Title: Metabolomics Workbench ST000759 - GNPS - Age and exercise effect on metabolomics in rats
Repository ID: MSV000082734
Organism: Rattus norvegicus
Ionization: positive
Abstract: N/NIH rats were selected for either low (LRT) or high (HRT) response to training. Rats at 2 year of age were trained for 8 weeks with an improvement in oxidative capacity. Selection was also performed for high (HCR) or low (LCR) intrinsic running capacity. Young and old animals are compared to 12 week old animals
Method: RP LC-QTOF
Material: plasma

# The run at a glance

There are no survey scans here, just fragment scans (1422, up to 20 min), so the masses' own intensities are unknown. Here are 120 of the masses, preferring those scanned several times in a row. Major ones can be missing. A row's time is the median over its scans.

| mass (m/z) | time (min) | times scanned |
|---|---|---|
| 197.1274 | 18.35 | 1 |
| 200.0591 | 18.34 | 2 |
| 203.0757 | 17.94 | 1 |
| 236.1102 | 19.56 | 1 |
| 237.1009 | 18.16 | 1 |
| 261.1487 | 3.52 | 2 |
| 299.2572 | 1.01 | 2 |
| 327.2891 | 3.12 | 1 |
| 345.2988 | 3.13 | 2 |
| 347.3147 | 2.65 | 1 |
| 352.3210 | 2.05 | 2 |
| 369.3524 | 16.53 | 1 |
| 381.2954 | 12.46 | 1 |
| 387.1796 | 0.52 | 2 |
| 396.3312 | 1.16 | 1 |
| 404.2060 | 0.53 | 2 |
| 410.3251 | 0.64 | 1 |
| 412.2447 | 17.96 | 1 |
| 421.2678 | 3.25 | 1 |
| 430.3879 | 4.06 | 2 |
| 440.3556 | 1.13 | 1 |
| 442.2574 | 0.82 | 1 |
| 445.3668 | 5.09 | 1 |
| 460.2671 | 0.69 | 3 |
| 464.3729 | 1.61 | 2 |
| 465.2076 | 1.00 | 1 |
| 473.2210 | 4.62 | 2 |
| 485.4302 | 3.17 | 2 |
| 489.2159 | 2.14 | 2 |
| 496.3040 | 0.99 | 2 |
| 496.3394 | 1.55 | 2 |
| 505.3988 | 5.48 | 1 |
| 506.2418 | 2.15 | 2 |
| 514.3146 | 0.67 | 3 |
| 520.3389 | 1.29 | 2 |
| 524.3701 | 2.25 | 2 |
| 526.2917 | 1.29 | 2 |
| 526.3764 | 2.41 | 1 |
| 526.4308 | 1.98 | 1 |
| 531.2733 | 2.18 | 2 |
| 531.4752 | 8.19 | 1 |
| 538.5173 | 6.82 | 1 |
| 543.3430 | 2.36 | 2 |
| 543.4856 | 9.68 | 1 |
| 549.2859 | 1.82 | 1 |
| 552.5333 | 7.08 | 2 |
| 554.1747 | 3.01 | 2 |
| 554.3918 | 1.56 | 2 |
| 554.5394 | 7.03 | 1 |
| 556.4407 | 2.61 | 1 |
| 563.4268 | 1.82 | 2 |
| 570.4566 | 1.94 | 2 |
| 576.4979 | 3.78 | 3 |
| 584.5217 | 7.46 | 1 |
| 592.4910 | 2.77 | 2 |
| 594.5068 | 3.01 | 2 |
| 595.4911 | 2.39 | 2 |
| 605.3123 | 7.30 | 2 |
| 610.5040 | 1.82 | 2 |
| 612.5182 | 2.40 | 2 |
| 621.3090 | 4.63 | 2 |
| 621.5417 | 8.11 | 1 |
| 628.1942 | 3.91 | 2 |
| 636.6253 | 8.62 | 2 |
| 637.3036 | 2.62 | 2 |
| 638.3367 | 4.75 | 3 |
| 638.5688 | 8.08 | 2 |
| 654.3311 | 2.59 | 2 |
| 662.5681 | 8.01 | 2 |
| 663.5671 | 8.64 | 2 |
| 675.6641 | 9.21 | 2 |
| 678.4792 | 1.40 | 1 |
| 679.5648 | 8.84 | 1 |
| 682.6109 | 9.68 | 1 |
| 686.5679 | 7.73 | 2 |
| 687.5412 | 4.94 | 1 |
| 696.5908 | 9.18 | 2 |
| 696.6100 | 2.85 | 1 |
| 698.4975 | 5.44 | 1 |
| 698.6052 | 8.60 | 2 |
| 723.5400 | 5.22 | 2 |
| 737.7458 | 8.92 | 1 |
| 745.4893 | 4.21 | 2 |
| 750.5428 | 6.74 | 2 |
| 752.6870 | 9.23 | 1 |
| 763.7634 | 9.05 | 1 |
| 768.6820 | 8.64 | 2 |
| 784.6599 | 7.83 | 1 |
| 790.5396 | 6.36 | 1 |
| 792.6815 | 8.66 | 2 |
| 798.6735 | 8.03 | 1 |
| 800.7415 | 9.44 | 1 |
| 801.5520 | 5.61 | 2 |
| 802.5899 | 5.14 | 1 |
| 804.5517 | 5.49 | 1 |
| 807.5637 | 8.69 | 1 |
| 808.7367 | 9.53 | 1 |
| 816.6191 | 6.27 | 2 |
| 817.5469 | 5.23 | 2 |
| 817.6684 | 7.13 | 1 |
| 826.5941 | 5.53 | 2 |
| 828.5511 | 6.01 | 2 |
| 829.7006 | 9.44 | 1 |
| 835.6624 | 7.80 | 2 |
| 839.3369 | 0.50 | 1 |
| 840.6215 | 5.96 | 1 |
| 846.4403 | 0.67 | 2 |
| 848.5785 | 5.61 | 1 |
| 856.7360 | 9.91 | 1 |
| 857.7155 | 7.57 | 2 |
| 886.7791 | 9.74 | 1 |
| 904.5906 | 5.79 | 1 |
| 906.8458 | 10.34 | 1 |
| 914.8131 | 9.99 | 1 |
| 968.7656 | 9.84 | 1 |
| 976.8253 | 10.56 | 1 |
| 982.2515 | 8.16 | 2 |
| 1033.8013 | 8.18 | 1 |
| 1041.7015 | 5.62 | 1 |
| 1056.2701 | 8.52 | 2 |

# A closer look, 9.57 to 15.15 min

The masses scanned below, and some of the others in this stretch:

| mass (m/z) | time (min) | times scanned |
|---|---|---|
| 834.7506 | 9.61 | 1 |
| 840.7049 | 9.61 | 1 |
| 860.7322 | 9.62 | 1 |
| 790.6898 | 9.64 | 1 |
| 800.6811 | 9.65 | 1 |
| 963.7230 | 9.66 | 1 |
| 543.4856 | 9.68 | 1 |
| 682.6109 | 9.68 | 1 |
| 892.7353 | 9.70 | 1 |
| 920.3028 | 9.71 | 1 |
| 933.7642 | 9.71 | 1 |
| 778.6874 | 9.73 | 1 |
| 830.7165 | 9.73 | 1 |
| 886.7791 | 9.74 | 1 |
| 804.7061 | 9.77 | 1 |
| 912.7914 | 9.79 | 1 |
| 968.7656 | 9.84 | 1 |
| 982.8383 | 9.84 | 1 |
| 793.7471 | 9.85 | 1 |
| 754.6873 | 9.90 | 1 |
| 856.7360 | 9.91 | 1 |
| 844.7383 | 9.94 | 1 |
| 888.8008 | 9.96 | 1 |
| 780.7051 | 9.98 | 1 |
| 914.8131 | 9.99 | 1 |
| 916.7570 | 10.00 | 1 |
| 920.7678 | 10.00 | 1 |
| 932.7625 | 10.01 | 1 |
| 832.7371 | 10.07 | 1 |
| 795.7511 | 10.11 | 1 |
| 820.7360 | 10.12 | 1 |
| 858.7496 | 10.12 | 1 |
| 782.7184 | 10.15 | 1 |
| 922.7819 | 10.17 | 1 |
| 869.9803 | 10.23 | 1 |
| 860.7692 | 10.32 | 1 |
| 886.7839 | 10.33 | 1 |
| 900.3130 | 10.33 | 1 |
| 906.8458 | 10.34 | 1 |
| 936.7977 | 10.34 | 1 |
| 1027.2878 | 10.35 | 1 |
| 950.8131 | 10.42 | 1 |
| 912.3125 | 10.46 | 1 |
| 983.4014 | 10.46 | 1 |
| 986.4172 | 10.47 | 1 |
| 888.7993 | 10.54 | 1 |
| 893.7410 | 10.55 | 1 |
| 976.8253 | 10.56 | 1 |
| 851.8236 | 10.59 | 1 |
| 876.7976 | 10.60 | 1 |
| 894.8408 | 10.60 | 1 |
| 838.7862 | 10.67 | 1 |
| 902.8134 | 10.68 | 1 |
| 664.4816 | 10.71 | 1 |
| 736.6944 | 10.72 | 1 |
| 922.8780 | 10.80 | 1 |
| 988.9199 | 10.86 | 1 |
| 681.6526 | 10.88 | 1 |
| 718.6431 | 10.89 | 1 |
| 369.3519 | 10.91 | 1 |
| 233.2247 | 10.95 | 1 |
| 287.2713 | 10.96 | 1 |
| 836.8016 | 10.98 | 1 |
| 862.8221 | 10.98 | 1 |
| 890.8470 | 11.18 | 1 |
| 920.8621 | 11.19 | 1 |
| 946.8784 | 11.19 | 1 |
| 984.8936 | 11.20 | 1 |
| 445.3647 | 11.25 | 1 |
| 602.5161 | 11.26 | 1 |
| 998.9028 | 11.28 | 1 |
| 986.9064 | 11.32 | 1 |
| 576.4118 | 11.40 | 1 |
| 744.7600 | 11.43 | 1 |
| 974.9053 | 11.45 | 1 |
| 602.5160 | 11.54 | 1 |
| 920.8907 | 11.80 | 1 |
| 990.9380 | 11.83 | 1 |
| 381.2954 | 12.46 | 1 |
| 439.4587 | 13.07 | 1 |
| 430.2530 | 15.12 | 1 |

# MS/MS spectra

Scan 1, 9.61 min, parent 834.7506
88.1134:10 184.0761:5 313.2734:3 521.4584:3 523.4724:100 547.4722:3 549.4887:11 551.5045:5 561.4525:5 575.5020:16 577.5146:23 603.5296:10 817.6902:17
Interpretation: Tentative composition C52H100NO6+.
Peaks:
  575.5020: C37H67O4+
  551.5045: C35H67O4+
  549.4887: C35H65O4+
  523.4724: C33H63O4+
  184.0761: C12H10NO+

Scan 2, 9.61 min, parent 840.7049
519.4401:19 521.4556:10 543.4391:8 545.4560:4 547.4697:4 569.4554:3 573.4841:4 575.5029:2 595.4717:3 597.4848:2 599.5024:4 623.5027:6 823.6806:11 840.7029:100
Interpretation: [M+NH4]+ of TG 50:6, C53H90O6 (rule-based lipid annotation).
Peaks:
  840.7029: precursor
  823.6806: C53H91O6+ (loss of NH3)
  623.5027: C41H67O4+
  599.5024: C39H67O4+
  595.4717: C39H63O4+
  575.5029: C37H67O4+
  569.4554: C37H61O4+
  545.4560: C35H61O4+
  543.4391: C35H59O4+
  521.4556: C33H61O4+
  519.4401: C33H59O4+

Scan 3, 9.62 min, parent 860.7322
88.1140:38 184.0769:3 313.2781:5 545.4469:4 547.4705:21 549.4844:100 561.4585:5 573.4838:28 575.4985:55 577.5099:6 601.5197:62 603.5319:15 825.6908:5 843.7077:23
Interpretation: Ion formula C53H98NO7+; adduct and structure open. A better scan would help confirm this.

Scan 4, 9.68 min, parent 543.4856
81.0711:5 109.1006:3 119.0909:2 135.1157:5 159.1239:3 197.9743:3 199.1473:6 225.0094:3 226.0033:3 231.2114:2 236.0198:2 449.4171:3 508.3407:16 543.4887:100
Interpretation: By mass alone: 159.1239 C6H15N4O+, 109.1006 C8H13+. No formula scored well. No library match.

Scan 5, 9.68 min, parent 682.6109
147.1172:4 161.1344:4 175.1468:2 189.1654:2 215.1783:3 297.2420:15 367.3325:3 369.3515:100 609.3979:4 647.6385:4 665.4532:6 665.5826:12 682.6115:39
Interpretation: Probably CE 18:2;O, C45H76O3, as [M+NH4]+. A better scan would help confirm this.
Peaks:
  682.6115: precursor
  369.3515: C27H45+
  297.2420: C18H33O3+

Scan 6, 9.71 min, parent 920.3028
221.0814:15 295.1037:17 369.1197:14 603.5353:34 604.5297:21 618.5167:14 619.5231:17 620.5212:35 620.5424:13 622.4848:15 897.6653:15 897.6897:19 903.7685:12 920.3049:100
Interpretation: Reads as siloxane background ion. A better scan would help confirm this.

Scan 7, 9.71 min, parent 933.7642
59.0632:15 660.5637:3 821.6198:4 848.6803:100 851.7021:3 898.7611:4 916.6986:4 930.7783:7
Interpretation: Tentative composition C59H101N2O6+. This ion alone may not settle the call.
Peaks:
  848.6803: C54H90NO6+ (loss of C5H11N)

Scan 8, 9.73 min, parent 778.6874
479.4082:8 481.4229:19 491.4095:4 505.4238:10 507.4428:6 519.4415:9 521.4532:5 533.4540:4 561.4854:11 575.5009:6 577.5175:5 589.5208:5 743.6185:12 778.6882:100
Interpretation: Lipid: TG 45:2 (C48H88O6, [M+NH4]+).
Peaks:
  778.6882: precursor
  589.5208: C38H69O4+
  577.5175: C37H69O4+
  561.4854: C36H65O4+
  519.4415: C33H59O4+
  507.4428: C32H59O4+
  505.4238: C32H57O4+
  491.4095: C31H55O4+
  479.4082: C30H55O4+

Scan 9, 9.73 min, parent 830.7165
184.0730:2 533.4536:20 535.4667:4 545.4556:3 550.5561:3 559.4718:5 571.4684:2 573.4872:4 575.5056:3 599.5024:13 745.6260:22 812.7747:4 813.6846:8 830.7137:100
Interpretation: Precursor ion composition C52H96NO6+; no structure assigned.
Peaks:
  745.6260: C46H83NO6+•
  599.5024: C39H67O4+
  575.5056: C37H67O4+
  573.4872: C37H65O4+
  559.4718: C36H63O4+
  550.5561: C36H72NO2+
  545.4556: C35H61O4+

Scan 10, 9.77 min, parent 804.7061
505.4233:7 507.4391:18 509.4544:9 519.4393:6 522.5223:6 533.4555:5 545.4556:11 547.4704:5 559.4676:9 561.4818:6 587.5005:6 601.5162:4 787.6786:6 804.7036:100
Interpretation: Ion formula C50H94NO6+; adduct and structure open. Class: Glycerolipids.
Peaks:
  804.7036: precursor
  787.6786: C50H91O6+ (loss of NH3)
  547.4704: C35H63O4+
  545.4556: C35H61O4+
  533.4555: C34H61O4+
  522.5223: C34H68NO2+
  519.4393: C33H59O4+
  509.4544: C32H61O4+
  507.4391: C32H59O4+
  505.4233: C32H57O4+

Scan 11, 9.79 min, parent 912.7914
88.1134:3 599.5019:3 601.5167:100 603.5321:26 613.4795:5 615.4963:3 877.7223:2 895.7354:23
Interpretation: C58H106NO6+; most likely C58H102O6 as [M+NH4]+. No structure assigned.
Peaks:
  603.5321: C39H71O4+
  601.5167: C39H69O4+

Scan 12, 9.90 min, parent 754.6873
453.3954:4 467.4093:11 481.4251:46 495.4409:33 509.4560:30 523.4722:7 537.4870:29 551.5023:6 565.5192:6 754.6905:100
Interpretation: Level 3: TG 43:0 | C46H88O6 | [M+NH4]+.
Peaks:
  754.6905: precursor
  565.5192: C36H69O4+
  551.5023: C35H67O4+
  537.4870: C34H65O4+
  523.4722: C33H63O4+
  509.4560: C32H61O4+
  495.4409: C31H59O4+
  481.4251: C30H57O4+
  467.4093: C29H55O4+
  453.3954: C28H53O4+

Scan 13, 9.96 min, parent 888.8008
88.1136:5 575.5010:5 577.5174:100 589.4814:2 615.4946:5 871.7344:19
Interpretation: C56H106NO6+; most likely C56H102O6 as [M+NH4]+. No structure assigned.
Peaks:
  577.5174: C37H69O4+
  575.5010: C37H67O4+

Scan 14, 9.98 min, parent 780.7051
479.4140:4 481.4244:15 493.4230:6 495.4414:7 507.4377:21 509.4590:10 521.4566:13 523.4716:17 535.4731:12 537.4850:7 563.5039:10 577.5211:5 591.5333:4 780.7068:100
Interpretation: Lipid: TG 45:1 (C48H90O6, [M+NH4]+).
Peaks:
  780.7068: precursor
  591.5333: C38H71O4+
  577.5211: C37H69O4+
  563.5039: C36H67O4+
  535.4731: C34H63O4+
  523.4716: C33H63O4+
  521.4566: C33H61O4+
  509.4590: C32H61O4+
  495.4414: C31H59O4+
  493.4230: C31H57O4+
  481.4244: C30H57O4+

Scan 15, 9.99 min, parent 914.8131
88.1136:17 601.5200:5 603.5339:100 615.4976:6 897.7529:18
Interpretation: C58H108NO6+; most likely C58H104O6 as [M+NH4]+. No structure assigned.
Peaks:
  615.4976: C39H67O5+
  603.5339: C39H71O4+
  601.5200: C39H69O4+

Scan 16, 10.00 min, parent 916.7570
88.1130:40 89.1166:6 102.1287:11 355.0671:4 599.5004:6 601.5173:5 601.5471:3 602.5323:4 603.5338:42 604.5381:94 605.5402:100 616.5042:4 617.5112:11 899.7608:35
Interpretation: Tentative composition C56H102NO8+.
Peaks:
  899.7608: C56H101NO7+•
  605.5402: C38H71NO4+•
  603.5338: C39H71O4+
  601.5173: C39H69O4+

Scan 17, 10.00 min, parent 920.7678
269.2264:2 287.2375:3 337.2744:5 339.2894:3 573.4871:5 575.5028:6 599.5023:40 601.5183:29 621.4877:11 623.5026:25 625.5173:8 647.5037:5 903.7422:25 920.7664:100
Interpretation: Lipid: TG 56:8 (C59H98O6, [M+NH4]+).
Peaks:
  920.7664: precursor
  903.7422: C59H99O6+ (loss of NH3)
  647.5037: C43H67O4+
  625.5173: C41H69O4+
  623.5026: C41H67O4+
  621.4877: C41H65O4+
  601.5183: C39H69O4+
  599.5023: C39H67O4+
  575.5028: C37H67O4+
  573.4871: C37H65O4+
  339.2894: C21H39O3+
  337.2744: C21H37O3+
  287.2375: C20H31O+
  269.2264: C20H29+

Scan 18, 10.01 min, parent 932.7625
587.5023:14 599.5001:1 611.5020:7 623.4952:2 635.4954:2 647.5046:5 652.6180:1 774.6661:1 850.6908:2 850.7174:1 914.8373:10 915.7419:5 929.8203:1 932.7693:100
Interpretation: Level 3: TG 57:9 | C60H98O6 | [M+NH4]+.
Peaks:
  932.7693: precursor
  915.7419: C60H99O6+ (loss of NH3)
  850.6908: C54H92NO6+ (loss of C6H10)
  774.6661: C48H88NO6+
  647.5046: C43H67O4+
  635.4954: C41H65NO4+•
  623.4952: C40H65NO4+•
  611.5020: C40H67O4+
  587.5023: C38H67O4+

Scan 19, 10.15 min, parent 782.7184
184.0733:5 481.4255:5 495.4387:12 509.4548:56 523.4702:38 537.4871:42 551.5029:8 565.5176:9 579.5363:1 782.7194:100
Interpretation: triacylglycerol; TG 45:0; C48H92O6; [M+NH4]+.
Peaks:
  782.7194: precursor
  565.5176: C36H69O4+
  551.5029: C35H67O4+
  537.4871: C34H65O4+
  523.4702: C33H63O4+
  509.4548: C32H61O4+
  495.4387: C31H59O4+
  481.4255: C30H57O4+

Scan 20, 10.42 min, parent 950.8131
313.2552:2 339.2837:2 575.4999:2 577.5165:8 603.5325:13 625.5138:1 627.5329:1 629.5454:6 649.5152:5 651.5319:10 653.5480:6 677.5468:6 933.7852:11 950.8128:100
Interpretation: Ion formula C61H108NO6+; adduct and structure open. A better scan would help confirm this.

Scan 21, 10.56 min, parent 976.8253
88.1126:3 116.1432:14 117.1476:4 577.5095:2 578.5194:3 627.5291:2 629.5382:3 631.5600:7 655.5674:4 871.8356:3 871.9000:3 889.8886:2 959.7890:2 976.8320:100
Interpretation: Tentative composition C63H110NO6+.

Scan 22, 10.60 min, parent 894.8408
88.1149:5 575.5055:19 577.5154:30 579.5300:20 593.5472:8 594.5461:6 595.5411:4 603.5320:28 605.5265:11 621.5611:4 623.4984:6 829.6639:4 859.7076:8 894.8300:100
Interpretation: Ion formula C56H112NO6+; adduct and structure open.

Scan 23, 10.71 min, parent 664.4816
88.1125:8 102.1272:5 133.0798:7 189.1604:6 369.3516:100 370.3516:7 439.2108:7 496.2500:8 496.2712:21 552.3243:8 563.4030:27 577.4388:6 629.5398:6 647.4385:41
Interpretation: By mass alone: 102.1272 C6H16N+, 88.1125 C5H14N+. No formula scored well. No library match.

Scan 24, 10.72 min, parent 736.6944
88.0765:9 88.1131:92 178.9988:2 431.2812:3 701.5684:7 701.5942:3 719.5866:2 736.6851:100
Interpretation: By mass alone: 88.1131 C5H14N+, 88.0765 C4H10NO+. Formula candidates: C50H90NO2+ 0.88. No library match.

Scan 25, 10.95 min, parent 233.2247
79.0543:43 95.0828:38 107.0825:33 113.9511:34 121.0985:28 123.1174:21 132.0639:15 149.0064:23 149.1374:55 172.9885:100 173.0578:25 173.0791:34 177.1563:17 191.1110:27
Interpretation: By mass alone: 79.0543 C6H7+. No formula scored well. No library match.

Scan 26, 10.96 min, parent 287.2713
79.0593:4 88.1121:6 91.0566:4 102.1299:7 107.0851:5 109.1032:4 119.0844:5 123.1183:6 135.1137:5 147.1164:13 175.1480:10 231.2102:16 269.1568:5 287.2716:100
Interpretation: Precursor loses C4H8 to 231.2102. By mass alone: 147.1164 C11H15+, 107.0851 C8H11+, 88.1121 C5H14N+. No formula scored well. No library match.

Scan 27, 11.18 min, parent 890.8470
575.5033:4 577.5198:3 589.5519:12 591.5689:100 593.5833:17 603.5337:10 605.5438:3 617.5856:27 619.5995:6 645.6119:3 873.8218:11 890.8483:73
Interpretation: Precursor loses NH3 to 873.8218. No formula scored well. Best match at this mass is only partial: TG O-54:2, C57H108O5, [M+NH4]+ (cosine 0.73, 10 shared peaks).

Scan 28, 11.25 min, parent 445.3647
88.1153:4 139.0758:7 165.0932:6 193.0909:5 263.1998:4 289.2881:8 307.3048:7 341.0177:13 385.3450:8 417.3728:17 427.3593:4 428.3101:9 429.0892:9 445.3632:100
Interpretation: Precursor loses CO to 417.3728, C2H4O2 to 385.3450. No formula scored well. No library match.

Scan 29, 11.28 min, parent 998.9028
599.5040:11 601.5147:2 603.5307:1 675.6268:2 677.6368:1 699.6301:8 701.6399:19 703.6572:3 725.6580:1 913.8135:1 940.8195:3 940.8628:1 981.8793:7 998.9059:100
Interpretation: Ion formula C64H120NO6+; adduct and structure open.

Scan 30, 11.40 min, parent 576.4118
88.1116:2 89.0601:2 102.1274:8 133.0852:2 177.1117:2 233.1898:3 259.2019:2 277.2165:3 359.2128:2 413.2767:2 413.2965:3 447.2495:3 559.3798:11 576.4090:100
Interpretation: By mass alone: 102.1274 C6H16N+, 89.0601 C4H9O2+, 88.1116 C5H14N+. Often a marker: 89.0601 (polyethylene glycol unit); isomers are possible. No formula scored well. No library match.

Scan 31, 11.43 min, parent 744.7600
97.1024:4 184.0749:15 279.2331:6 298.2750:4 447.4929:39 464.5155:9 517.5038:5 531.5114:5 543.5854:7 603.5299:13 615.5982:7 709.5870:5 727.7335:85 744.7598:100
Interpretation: C50H98NO2+; most likely C50H94O2 as [M+NH4]+. No structure assigned.
Ranked candidates for C50H94O2 [M+NH4]+:
  dotriacontyl (9Z,12Z,15Z)-octadeca-9,12,15-trienoate, CCC=CCC=CCC=CCCCCCCCC(=O)OCCCCCCCCCCCCCCCCCCCCCCCCCCCCCCCC 0.28
  CCC=CCC=CCC=CCCCCCCCC(=O)OCCCCCCCCCCCCCCCCCCCCCCCCCCCCC(C)CC 0.08
  CCC=CCC=CCC=CCCCCCCCC(=O)OCCCCCCCCCCCCCCCCCCCCCCCCCCCCCC(C)C 0.07
  other 0.57
Peaks:
  744.7598: precursor
  727.7335: C50H95O2+ (loss of NH3)
  543.5854: C39H75+
  531.5114: C36H67O2+
  447.4929: C32H63+
  298.2750: C18H36NO2+
  279.2331: C18H31O2+

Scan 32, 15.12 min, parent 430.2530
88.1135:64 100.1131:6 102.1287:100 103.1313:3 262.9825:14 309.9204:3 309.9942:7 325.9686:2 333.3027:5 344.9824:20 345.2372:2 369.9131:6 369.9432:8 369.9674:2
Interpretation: By mass alone: 102.1287 C6H16N+, 100.1131 C6H14N+. No formula scored well. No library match.

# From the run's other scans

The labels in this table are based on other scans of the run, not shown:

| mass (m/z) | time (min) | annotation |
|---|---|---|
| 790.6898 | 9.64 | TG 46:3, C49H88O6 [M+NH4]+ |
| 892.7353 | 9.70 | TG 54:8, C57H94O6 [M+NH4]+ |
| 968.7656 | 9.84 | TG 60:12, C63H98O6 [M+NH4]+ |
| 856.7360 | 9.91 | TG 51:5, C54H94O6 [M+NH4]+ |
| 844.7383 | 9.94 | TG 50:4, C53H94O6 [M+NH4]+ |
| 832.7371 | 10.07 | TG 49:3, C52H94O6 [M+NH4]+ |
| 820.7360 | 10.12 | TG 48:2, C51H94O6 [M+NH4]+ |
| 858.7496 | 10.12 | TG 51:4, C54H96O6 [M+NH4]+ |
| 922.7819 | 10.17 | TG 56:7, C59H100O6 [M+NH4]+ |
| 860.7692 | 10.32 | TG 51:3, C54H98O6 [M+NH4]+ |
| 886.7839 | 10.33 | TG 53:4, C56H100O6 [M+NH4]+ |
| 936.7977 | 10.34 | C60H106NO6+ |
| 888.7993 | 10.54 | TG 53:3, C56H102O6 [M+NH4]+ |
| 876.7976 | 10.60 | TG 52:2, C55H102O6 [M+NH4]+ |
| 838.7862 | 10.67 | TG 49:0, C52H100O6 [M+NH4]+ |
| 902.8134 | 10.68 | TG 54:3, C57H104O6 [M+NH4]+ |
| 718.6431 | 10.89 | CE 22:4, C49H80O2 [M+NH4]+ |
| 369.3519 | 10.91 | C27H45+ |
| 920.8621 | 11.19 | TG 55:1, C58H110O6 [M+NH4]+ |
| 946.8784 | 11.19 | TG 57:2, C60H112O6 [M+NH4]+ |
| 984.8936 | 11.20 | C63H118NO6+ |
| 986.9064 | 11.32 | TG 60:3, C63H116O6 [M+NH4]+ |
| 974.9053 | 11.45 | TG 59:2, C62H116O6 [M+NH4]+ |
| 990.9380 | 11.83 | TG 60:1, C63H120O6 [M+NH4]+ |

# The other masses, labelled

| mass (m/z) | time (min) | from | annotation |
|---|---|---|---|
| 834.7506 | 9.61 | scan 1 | tentatively C52H100NO6+ |
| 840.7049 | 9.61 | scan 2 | TG 50:6, C53H90O6 [M+NH4]+ |
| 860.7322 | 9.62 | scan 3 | probably C53H98NO7+ |
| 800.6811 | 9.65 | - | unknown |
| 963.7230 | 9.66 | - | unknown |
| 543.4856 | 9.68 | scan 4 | unknown |
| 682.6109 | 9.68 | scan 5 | likely CE 18:2;O, C45H76O3 [M+NH4]+ |
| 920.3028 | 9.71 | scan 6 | probably a siloxane background ion |
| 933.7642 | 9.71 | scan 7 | tentatively C59H101N2O6+ |
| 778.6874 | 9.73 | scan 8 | TG 45:2, C48H88O6 [M+NH4]+ |
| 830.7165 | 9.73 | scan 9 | C52H96NO6+ |
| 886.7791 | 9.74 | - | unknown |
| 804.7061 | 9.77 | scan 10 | C50H94NO6+ |
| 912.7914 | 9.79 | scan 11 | probably C58H102O6 [M+NH4]+ |
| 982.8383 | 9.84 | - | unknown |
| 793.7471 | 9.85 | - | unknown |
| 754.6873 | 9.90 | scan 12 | TG 43:0, C46H88O6 [M+NH4]+ |
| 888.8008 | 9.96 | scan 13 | probably C56H102O6 [M+NH4]+ |
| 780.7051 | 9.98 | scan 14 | TG 45:1, C48H90O6 [M+NH4]+ |
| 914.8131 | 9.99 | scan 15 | probably C58H104O6 [M+NH4]+ |
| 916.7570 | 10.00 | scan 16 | tentatively C56H102NO8+ |
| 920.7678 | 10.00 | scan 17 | TG 56:8, C59H98O6 [M+NH4]+ |
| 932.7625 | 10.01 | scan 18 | TG 57:9, C60H98O6 [M+NH4]+ |
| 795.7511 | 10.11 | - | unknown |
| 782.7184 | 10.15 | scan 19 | TG 45:0, C48H92O6 [M+NH4]+ |
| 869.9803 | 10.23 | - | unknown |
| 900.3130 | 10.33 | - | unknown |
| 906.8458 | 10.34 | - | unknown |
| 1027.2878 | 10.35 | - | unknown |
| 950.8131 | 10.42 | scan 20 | probably C61H108NO6+ |
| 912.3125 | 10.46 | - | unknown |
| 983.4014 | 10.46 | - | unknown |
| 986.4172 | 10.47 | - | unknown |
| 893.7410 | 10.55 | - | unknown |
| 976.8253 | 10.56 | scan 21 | tentatively C63H110NO6+ |
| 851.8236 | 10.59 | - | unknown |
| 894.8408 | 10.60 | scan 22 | probably C56H112NO6+ |
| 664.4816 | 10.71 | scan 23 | unknown |
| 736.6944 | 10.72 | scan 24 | unknown |
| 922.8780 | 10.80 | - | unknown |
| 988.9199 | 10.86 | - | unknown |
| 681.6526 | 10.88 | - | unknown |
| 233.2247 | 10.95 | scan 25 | unknown |
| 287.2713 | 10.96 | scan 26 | unknown |
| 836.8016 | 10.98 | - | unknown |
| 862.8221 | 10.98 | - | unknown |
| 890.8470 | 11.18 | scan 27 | unknown |
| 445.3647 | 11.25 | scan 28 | unknown |
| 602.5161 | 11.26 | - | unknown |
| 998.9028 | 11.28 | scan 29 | probably C64H120NO6+ |
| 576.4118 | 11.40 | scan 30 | unknown |
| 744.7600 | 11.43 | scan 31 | probably C50H94O2 [M+NH4]+ |
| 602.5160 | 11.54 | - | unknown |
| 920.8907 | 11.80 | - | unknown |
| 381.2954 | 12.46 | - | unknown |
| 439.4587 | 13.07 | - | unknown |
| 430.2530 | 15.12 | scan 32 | unknown |